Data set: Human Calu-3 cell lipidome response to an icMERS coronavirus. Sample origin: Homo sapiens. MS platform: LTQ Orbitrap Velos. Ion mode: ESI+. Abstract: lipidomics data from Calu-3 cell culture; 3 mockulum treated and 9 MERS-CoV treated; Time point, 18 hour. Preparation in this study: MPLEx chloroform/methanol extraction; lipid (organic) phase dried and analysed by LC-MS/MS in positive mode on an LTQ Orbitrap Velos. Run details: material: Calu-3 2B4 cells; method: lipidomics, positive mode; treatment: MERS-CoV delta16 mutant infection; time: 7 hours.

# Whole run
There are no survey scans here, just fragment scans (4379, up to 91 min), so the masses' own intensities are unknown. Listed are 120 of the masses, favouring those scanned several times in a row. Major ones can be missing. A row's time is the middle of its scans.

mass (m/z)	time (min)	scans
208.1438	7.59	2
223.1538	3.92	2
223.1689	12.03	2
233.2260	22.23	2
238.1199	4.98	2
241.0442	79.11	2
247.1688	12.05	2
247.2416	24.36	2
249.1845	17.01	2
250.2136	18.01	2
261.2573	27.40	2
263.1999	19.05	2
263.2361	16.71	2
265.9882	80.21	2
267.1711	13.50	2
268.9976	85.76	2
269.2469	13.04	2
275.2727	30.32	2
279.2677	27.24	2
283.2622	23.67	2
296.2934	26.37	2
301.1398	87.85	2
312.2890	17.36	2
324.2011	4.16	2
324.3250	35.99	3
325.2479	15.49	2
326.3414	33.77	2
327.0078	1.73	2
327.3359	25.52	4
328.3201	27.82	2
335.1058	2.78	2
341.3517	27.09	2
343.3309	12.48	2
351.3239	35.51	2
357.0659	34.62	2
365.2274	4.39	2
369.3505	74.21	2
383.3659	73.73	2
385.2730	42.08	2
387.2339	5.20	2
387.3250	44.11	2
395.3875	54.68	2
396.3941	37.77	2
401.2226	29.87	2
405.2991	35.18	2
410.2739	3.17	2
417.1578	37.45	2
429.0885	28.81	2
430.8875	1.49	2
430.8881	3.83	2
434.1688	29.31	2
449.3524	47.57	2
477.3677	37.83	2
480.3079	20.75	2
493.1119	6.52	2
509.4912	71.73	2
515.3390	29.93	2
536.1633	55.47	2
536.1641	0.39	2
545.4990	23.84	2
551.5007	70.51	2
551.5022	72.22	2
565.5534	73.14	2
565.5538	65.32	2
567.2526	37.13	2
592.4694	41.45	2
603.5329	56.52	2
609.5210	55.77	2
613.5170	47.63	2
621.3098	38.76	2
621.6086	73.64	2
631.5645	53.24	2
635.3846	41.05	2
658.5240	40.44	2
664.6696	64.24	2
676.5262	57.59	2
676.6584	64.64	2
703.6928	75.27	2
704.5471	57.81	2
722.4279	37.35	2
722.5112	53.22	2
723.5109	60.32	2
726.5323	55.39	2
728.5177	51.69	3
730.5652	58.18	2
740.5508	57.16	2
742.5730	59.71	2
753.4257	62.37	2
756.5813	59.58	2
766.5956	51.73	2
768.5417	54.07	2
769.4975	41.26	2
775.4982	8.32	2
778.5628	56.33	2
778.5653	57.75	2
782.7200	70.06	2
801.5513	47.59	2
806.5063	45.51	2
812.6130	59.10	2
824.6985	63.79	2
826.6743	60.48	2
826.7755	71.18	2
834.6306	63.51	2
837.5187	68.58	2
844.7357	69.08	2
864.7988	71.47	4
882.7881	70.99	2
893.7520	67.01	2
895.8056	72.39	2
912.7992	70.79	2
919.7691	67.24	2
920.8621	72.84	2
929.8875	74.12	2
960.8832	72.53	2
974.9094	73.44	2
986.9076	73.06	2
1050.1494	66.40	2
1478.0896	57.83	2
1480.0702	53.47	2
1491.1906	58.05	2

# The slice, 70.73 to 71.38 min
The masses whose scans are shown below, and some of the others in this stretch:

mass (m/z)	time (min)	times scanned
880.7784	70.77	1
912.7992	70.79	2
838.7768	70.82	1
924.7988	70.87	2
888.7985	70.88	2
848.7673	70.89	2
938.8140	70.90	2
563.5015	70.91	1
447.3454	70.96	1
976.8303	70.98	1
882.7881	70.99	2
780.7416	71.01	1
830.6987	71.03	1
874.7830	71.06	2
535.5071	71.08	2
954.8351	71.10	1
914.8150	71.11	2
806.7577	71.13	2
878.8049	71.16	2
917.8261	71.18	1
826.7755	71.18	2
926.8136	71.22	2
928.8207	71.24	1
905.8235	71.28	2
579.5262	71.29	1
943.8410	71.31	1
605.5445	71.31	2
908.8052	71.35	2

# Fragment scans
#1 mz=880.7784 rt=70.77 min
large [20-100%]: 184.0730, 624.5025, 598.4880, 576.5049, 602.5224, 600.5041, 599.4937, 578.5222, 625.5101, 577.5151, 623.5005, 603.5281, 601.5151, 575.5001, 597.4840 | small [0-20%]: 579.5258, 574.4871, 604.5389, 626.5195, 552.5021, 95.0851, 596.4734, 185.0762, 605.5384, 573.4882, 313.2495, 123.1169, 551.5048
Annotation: Small ions: 123.1169 C9H15+, 95.0851 C7H11+.

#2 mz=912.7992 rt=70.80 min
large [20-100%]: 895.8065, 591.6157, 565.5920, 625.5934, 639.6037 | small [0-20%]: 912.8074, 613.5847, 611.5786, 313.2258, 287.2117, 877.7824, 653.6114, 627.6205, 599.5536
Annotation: Tentative composition C58H106NO6+.

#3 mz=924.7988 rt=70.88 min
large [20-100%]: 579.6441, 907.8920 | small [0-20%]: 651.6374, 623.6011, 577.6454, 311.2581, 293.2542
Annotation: Tentative composition C59H106NO6+.
Peak formulas, by exact mass: 311.2581 C19H35O3+ | 579.6441 C40H83O+ | 623.6011 C43H77NO+•

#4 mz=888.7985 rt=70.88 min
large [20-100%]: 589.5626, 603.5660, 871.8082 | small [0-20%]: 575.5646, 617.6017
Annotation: Tentative composition C56H106NO6+. This scan alone may not settle the call.

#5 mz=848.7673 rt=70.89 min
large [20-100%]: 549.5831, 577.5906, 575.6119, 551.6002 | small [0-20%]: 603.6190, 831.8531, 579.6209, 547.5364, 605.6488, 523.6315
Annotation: Tentative composition C53H102NO6+.
Peak formulas, by exact mass: 575.6119 C40H79O+ | 577.5906 C39H77O2+

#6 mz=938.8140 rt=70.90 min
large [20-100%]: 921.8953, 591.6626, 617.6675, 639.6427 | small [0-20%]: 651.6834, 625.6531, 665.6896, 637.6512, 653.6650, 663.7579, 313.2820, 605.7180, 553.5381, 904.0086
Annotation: Tentative composition C60H108NO6+.

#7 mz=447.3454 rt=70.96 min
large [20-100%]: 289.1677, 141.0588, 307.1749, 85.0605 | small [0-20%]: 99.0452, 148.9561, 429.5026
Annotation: Tentative composition C28H47O4+. This scan alone may not settle the call. Much of the strong signal is not assigned to this ion.

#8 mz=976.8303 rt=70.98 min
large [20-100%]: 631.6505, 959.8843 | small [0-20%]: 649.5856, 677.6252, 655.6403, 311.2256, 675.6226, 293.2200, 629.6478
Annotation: Tentative composition C63H110NO6+.

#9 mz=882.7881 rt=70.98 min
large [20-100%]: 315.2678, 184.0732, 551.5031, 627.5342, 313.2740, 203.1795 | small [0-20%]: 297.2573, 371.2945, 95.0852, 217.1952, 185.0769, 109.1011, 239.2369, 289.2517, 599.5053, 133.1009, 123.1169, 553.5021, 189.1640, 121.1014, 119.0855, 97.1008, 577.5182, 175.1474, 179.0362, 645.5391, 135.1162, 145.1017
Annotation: Small ions: 133.1009 C10H13+, 123.1169 C9H15+, 121.1014 C9H13+, 119.0855 C9H11+, 109.1011 C8H13+, 97.1008 C7H13+, 95.0852 C7H11+.

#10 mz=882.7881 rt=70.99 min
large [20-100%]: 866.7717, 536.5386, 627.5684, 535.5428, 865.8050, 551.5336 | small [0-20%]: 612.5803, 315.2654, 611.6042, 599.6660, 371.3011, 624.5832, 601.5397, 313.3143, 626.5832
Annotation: Tentative composition C57H104NO5+.
Peak formulas, by exact mass: 535.5428 C36H71O2+ | 536.5386 C35H70NO2+ | 627.5684 C42H75O3+ | 866.7717 C57H102O5+•

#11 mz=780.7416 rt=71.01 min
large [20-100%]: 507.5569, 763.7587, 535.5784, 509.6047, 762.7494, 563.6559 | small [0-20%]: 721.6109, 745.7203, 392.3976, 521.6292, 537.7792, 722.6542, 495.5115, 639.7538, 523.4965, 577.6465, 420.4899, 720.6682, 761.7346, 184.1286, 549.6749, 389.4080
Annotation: Tentative composition C49H98NO5+.

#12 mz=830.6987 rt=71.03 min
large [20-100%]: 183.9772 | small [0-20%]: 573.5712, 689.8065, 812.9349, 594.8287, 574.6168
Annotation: Tentative composition C48H97NO7P+. Likely class: Glycerophospholipids. This scan alone may not settle the call.

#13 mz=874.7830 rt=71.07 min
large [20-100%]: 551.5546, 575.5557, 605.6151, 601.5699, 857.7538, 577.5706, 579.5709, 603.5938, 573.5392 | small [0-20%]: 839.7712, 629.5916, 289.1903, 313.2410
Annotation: Tentative composition C55H104NO6+.

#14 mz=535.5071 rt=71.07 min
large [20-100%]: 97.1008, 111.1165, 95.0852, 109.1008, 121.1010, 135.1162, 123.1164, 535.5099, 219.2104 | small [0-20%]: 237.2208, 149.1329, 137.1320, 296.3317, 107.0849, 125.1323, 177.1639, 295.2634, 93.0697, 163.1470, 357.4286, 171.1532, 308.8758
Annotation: Tentative composition C35H67O3+.
Peak formulas, by exact mass: 93.0697 C7H9+ | 95.0852 C7H11+ | 97.1008 C7H13+ | 107.0849 C8H11+ | 109.1008 C8H13+ | 111.1165 C8H15+ | 121.1010 C9H13+ | 123.1164 C9H15+ | 125.1323 C9H17+ | 135.1162 C10H15+ | 137.1320 C10H17+ | 149.1329 C11H17+ | 163.1470 C12H19+ | 177.1639 C13H21+ | 219.2104 C16H27+ | 237.2208 C16H29O+ | 295.2634 C19H35O2+ | 535.5099 C35H67O3+ (precursor)

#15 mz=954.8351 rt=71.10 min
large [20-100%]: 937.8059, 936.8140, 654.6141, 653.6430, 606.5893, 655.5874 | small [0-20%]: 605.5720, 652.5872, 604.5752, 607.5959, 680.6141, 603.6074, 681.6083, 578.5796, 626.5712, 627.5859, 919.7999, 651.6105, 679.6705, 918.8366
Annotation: Tentative composition C61H110NO6+. What was isolated is the M+2 isotope of that ion.

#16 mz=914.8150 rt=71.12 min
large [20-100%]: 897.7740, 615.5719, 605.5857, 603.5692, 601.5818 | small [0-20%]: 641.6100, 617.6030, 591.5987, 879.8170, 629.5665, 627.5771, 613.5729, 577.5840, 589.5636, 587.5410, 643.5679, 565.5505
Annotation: Tentative composition C58H108NO6+. This scan alone may not settle the call.

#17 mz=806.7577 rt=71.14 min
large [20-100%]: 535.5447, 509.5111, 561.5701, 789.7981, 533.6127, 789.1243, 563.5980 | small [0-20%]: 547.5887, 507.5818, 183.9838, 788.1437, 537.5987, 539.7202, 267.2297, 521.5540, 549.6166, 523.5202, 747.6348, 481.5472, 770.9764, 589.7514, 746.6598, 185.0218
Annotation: Tentative composition C51H100NO5+.

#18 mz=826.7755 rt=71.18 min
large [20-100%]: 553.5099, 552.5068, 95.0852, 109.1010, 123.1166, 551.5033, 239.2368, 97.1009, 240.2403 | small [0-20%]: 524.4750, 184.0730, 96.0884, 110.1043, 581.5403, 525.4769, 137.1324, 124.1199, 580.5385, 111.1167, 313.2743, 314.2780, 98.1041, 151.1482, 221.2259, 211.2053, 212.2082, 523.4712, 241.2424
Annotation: Small ions: 137.1324 C10H17+, 123.1166 C9H15+, 111.1167 C8H15+, 109.1010 C8H13+, 97.1009 C7H13+, 95.0852 C7H11+.

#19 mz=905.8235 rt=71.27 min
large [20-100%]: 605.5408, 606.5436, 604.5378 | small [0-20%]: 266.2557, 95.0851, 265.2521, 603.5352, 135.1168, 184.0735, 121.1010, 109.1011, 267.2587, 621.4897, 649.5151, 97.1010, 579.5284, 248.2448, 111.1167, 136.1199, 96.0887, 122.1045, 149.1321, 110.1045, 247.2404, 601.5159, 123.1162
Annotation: Tentative composition C56H109N2O6+. Another ion of the same compound would help confirm this.
Peak formulas, by exact mass: 95.0851 C7H11+ | 97.1010 C7H13+ | 109.1011 C8H13+ | 111.1167 C8H15+ | 121.1010 C9H13+ | 135.1168 C10H15+ | 149.1321 C11H17+ | 265.2521 C18H33O+ | 603.5352 C39H71O4+ | 606.5436 C38H72NO4+

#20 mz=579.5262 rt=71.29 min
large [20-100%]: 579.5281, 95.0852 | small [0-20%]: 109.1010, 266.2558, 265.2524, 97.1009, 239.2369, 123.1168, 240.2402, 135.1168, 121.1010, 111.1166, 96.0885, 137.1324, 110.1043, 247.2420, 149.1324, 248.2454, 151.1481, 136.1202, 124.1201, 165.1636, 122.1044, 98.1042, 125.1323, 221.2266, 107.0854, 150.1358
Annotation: Small ions: 165.1636 C12H21+, 151.1481 C11H19+, 149.1324 C11H17+, 137.1324 C10H17+, 135.1168 C10H15+, 125.1323 C9H17+, 123.1168 C9H15+, 121.1010 C9H13+, 111.1166 C8H15+, 109.1010 C8H13+, 107.0854 C8H11+, 97.1009 C7H13+, 95.0852 C7H11+.

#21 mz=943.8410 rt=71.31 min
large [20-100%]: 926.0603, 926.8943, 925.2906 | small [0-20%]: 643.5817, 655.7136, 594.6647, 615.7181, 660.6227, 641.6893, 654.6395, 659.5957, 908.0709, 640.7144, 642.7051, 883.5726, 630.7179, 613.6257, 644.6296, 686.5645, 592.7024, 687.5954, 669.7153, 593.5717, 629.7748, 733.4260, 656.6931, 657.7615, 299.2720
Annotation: Tentative composition C59H111N2O6+. Another ion of the same compound would help confirm this.

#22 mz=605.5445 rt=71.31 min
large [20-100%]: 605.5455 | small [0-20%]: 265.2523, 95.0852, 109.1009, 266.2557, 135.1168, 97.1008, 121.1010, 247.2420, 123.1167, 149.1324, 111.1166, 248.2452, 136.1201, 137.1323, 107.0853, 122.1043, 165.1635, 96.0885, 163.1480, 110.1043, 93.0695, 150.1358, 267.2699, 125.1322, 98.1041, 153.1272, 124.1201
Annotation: Small ions: 165.1635 C12H21+, 163.1480 C12H19+, 153.1272 C10H17O+, 149.1324 C11H17+, 137.1323 C10H17+, 135.1168 C10H15+, 125.1322 C9H17+, 123.1167 C9H15+, 121.1010 C9H13+, 111.1166 C8H15+, 109.1009 C8H13+, 107.0853 C8H11+, 97.1008 C7H13+, 95.0852 C7H11+, 93.0695 C7H9+.

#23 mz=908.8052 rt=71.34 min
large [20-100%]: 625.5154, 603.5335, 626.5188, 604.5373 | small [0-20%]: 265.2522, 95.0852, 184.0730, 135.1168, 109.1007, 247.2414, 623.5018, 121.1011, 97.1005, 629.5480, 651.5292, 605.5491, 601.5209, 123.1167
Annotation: Tentative composition C59H106NO5+. Another ion of the same compound would help confirm this.

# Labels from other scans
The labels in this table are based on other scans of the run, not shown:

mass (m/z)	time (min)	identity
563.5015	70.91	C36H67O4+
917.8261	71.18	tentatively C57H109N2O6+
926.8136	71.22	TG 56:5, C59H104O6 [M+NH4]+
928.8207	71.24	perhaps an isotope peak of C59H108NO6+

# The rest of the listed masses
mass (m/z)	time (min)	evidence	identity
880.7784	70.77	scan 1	unlabelled
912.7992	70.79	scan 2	tentatively C58H106NO6+
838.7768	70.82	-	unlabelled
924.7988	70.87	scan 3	tentatively C59H106NO6+
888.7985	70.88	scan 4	tentatively C56H106NO6+
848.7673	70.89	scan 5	tentatively C53H102NO6+
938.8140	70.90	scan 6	tentatively C60H108NO6+
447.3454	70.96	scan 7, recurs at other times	tentatively C28H47O4+ (the spectrum may be mixed) (perhaps background, or a peak's tail)
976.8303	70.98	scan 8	tentatively C63H110NO6+
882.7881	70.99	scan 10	tentatively C57H104NO5+
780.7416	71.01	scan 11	tentatively C49H98NO5+
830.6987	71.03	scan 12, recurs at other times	tentatively C48H97NO7P+ (perhaps background, or a peak's tail)
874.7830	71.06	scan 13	tentatively C55H104NO6+
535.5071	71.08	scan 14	tentatively C35H67O3+
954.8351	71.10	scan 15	perhaps an isotope peak of C61H110NO6+
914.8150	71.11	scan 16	tentatively C58H108NO6+
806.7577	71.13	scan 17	tentatively C51H100NO5+
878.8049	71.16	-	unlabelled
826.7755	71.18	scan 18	unlabelled
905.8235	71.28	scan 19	tentatively C56H109N2O6+
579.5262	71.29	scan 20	unlabelled
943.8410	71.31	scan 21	tentatively C59H111N2O6+
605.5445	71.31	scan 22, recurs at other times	unlabelled (perhaps background, or a peak's tail)
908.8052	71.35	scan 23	tentatively C59H106NO5+